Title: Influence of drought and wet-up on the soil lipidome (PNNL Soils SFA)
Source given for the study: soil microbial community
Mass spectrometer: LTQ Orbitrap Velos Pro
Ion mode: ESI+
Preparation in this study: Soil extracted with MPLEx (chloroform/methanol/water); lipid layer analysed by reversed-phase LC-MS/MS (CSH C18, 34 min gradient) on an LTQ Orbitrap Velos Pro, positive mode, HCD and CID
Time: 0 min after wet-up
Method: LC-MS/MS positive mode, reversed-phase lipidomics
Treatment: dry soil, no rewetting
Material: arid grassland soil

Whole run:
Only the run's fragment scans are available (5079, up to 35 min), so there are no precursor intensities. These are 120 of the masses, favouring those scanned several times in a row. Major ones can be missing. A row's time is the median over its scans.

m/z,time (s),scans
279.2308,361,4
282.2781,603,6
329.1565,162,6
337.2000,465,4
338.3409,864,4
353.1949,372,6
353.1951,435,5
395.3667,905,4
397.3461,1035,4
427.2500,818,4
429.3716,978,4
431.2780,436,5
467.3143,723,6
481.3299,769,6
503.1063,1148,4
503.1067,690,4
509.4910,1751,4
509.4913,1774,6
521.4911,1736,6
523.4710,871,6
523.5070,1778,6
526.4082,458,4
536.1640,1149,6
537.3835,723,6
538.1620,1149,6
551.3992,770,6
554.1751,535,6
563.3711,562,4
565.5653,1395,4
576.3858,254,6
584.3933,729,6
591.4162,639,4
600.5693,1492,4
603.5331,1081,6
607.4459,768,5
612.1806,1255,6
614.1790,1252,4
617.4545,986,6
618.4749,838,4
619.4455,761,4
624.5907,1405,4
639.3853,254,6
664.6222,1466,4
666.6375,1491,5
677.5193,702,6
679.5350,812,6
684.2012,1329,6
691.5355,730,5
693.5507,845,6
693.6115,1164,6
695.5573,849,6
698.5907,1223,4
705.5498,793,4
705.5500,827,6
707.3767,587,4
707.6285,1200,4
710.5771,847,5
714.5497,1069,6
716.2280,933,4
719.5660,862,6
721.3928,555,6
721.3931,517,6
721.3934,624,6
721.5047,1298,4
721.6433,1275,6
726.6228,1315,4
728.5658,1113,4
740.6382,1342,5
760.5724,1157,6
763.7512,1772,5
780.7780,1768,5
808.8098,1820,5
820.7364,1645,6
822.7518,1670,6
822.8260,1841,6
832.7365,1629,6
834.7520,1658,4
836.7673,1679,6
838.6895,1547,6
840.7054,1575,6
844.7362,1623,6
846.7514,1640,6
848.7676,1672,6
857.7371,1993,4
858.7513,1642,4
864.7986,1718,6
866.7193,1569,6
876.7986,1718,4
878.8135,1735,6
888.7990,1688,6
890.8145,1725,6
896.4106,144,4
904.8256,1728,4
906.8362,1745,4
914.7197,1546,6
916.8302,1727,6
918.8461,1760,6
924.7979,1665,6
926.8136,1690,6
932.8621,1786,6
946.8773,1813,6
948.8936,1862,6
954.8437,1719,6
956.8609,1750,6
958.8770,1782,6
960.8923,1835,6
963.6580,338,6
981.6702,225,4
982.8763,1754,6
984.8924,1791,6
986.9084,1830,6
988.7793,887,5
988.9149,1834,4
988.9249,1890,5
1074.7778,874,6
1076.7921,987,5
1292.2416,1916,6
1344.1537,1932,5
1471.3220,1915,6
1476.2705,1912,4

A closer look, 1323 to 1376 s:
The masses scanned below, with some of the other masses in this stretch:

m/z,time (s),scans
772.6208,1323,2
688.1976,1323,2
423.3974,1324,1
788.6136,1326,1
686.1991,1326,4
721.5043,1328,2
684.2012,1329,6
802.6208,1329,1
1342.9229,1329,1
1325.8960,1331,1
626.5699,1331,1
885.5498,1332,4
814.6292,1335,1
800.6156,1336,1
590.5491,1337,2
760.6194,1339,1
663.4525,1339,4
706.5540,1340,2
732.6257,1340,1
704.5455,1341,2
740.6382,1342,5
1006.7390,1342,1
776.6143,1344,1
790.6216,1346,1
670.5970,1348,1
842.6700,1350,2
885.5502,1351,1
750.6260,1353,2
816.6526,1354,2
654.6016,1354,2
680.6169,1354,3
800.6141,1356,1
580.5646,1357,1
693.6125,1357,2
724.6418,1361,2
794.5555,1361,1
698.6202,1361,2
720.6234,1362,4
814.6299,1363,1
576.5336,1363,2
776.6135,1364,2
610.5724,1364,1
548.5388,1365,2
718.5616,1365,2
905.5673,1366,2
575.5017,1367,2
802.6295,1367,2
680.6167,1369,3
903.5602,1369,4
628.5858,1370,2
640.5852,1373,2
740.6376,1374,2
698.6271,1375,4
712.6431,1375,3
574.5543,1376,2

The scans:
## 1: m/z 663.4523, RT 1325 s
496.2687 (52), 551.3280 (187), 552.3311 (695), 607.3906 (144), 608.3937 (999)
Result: Mass differences fit C4H8 to 607.3906. Ion C42H64O4P+, likely [M+H]+ of C42H63O4P; structure open.

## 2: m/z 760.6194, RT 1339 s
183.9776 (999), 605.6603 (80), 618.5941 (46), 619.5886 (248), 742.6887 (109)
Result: Best ion formula, uncertain: C43H87NO7P+. A better scan would help confirm this.

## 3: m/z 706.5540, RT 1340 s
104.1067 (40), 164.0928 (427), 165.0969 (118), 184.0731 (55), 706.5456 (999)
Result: Low-mass fragments fit 164.0928 C7H10N5+, 104.1067 C5H14NO+. No confident formula. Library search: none.

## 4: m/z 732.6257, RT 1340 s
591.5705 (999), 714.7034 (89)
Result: Tentative formulas, best first: C49H82NO3+ 0.34. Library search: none.

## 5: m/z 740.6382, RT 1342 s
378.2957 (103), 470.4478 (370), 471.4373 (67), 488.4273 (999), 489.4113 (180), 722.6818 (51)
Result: Composition C44H86NO7+; not identified further. A better scan would help confirm this.

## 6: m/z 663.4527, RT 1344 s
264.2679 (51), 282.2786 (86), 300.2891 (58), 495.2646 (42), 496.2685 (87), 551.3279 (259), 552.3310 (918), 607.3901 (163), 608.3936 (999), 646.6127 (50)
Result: Mass differences fit C4H8 to 607.3901. Peaks explained: 607.3901 C38H56O4P+, 551.3279 C34H48O4P+, 495.2646 C30H40O4P+. Ion C42H64O4P+, likely [M+H]+ of C42H63O4P; structure open.

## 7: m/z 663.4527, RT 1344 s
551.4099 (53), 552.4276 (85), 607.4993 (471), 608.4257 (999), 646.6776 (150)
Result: Best ion formula, uncertain: C42H64O4P+. A better scan would help confirm this.

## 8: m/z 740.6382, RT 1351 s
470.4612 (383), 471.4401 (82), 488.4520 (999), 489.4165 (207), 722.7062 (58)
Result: Composition C44H86NO7+; not identified further. A better scan would help confirm this.

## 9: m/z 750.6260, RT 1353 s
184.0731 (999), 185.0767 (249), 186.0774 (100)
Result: Best ion formula, uncertain: C42H87NO7P+. What was isolated is the M+2 isotope of that ion.

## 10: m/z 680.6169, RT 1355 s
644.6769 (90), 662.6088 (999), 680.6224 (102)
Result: Probably Cer 42:2;O4, C42H81NO5, as [M+H]+.

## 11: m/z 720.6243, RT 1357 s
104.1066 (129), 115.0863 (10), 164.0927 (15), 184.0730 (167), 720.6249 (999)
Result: A weak lead: LPC O-33:0, C41H86NO6P, [M+H]+.

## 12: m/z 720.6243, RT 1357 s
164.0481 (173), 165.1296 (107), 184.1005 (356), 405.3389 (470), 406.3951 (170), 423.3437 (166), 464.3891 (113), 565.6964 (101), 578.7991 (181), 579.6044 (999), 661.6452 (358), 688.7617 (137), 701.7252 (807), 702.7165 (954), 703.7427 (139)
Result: Mass differences fit C2H8NO4P to 579.6044. Best ion formula, uncertain: C41H87NO6P+. A better scan would help confirm this.

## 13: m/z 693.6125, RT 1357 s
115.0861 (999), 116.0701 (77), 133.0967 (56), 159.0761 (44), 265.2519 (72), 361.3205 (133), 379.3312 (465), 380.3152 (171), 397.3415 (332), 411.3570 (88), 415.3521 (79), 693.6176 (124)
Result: Peaks explained: 379.3312 C23H43N2O2+, 115.0861 C5H11N2O+. Ion C42H81N2O5+, likely [M+H]+ of C42H80N2O5; structure open.
Possible structures for C42H80N2O5 [M+H]+ (probability):
  CCCCCCCCCCCCCCCC(CC(=O)NC(CCCN)C(=O)O)OC(=O)CCCCCCCCCC1CC1CCCCCC 0.24
  CCCCCCCCCC=CCCCCCCCC(=O)OC(CCCCCCCCC)CCCCCCCC(=O)NC(CCCN)C(=O)O 0.03
  CCCCCCCCC=CCCCCCCCCC(=O)OC(CCCCCCCCCCCCCCC)CC(=O)NC(CCCN)C(=O)O (in silico) 0.03
  none of these 0.70

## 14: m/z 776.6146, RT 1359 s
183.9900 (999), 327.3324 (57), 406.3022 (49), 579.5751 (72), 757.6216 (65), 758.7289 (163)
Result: Best ion formula, uncertain: C43H87NO8P+. A better scan would help confirm this. Some main peaks are unassigned, so the spectrum may be mixed.

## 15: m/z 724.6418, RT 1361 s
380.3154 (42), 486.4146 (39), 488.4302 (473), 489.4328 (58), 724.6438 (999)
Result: Tentative formulas, best first: C44H86NO6+ 0.89. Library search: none.

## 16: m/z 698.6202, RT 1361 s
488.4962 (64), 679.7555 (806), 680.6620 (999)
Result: Reads as inorganic or metal-containing ion.

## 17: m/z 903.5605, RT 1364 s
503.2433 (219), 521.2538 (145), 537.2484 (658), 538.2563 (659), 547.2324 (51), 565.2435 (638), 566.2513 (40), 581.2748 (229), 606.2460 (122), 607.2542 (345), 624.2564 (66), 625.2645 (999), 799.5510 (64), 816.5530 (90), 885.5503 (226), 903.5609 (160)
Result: Mass differences fit H2O to 885.5503. [M+H]+ of C55H74N4O7; a weak lead is C=Cc1c(C)c2cc3nc(c4c5nc(cc6[nH]c(cc1[nH]2)c(C)c6CC)C(C)=C5C(=O)OC4(O)C(=O)OC)C(CCC(=O)OCC=C(C)CCCC(C)CCCC(C)CCCC(C)C)C3C or something close to it. Likely class: Tetrapyrroles and derivatives.

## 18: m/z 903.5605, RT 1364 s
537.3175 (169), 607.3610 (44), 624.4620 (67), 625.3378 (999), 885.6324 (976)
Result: [M+H]+ of C55H74N4O7; a weak lead is C=Cc1c(C)c2cc3nc(c4c5nc(cc6[nH]c(cc1[nH]2)c(C)c6CC)C(C)=C5C(=O)OC4(O)C(=O)OC)C(CCC(=O)OCC=C(C)CCCC(C)CCCC(C)CCCC(C)C)C3C or something close to it. A better scan would help confirm this.

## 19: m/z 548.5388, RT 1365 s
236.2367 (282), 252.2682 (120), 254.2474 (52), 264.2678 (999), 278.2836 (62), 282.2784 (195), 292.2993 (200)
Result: The fragments point to ceramide: Cer 18:1;O2/18:0, C36H71NO3, [M+H-H2O]+.

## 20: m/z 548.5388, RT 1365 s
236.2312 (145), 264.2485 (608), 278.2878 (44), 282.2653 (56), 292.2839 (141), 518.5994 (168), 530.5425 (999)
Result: Best ion formula, uncertain: C36H70NO2+. A better scan would help confirm this. Some main peaks are unassigned, so the spectrum may be mixed.

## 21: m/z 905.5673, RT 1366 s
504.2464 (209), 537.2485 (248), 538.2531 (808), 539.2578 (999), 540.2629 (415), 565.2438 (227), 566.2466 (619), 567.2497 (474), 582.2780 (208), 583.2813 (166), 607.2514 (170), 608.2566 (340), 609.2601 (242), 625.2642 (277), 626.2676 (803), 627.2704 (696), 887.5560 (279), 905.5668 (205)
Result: Mass differences fit H2O to 887.5560. [M+H]+ of C55H74N4O7; a weak lead is C=Cc1c(C)c2cc3nc(c4c5nc(cc6[nH]c(cc1[nH]2)c(C)c6CC)C(C)=C5C(=O)OC4(O)C(=O)OC)C(CCC(=O)OCC=C(C)CCCC(C)CCCC(C)CCCC(C)C)C3C or something close to it. What was isolated is the M+2 isotope of that ion.

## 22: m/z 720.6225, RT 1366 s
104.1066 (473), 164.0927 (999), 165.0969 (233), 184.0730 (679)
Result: Best ion formula, uncertain: C41H87NO6P+.

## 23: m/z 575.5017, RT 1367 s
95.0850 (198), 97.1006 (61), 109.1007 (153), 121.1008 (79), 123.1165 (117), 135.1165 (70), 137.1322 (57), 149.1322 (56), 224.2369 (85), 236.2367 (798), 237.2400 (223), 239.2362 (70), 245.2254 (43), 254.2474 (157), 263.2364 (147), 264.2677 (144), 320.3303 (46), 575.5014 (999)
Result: Assigned product ions: 263.2364 C18H31O+, 239.2362 C16H31O+, 123.1165 C9H15+, 121.1008 C9H13+, 109.1007 C8H13+, 95.0850 C7H11+. Best ion formula, uncertain: C37H67O4+.

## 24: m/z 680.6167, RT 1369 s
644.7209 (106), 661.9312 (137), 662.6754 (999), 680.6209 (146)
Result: Reads as inorganic or metal-containing ion.

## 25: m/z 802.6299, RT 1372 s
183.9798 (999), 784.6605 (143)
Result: Best ion formula, uncertain: C45H89NO8P+.

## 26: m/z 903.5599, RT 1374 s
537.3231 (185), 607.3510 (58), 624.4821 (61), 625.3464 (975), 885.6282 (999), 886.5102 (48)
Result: Best ion formula, uncertain: C55H75N4O7+. A better scan would help confirm this.

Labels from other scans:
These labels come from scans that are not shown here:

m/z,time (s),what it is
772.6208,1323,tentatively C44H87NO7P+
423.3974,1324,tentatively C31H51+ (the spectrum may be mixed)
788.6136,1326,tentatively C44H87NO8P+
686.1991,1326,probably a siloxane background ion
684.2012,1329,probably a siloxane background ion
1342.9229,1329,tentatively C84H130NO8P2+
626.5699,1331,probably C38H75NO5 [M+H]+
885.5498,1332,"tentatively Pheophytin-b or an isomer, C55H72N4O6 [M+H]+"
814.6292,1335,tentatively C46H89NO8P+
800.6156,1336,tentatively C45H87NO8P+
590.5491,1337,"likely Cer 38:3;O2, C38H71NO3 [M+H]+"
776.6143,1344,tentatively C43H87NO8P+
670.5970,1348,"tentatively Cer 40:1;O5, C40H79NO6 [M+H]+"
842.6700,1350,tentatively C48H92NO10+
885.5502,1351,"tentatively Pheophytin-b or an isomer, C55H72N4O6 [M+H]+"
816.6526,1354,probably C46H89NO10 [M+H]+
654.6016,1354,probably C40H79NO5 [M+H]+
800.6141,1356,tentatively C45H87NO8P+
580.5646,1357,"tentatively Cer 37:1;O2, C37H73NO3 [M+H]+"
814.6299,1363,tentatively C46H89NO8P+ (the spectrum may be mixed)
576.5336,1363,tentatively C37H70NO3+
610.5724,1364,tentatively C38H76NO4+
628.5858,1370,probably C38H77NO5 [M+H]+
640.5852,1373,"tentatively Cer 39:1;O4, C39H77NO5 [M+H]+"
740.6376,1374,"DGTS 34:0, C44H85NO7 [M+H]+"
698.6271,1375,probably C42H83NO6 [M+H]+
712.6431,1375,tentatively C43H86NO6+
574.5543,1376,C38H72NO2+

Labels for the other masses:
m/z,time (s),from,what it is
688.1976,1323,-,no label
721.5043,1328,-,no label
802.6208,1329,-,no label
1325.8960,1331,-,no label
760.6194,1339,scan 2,tentatively C43H87NO7P+
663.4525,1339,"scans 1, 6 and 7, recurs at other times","probably C42H63O4P [M+H]+ (perhaps background, or a peak's tail)"
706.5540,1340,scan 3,no label
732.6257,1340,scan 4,no label
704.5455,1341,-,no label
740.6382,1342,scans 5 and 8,probably C44H86NO7+
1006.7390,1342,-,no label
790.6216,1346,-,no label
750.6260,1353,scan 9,perhaps an isotope peak of C42H87NO7P+
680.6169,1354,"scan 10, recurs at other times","likely Cer 42:2;O4, C42H81NO5 [M+H]+ (perhaps background, or a peak's tail)"
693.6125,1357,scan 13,probably C42H80N2O5 [M+H]+
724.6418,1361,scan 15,no label
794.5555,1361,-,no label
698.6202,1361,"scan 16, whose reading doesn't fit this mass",no label
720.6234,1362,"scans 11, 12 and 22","tentatively LPC O-33:0, C41H86NO6P [M+H]+"
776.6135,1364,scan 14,tentatively C43H87NO8P+ (the spectrum may be mixed)
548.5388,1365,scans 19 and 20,"Cer 18:1;O2/18:0, C36H71NO3 [M+H-H2O]+"
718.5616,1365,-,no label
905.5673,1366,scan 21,perhaps an isotope peak of C55H75N4O7+
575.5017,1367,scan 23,tentatively C37H67O4+
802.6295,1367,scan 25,tentatively C45H89NO8P+
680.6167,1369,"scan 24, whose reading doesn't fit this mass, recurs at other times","no label (perhaps background, or a peak's tail)"
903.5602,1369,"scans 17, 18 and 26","tentatively C=Cc1c(C)c2cc3nc(c4c5nc(cc6[nH]c(cc1[nH]2)c(C)c6CC)C(C)=C5C(=O)OC4(O)C(=O)OC)C(CCC(=O)OCC=C(C)CCCC(C)CCCC(C)CCCC(C)C)C3C or an isomer, C55H74N4O7 [M+H]+"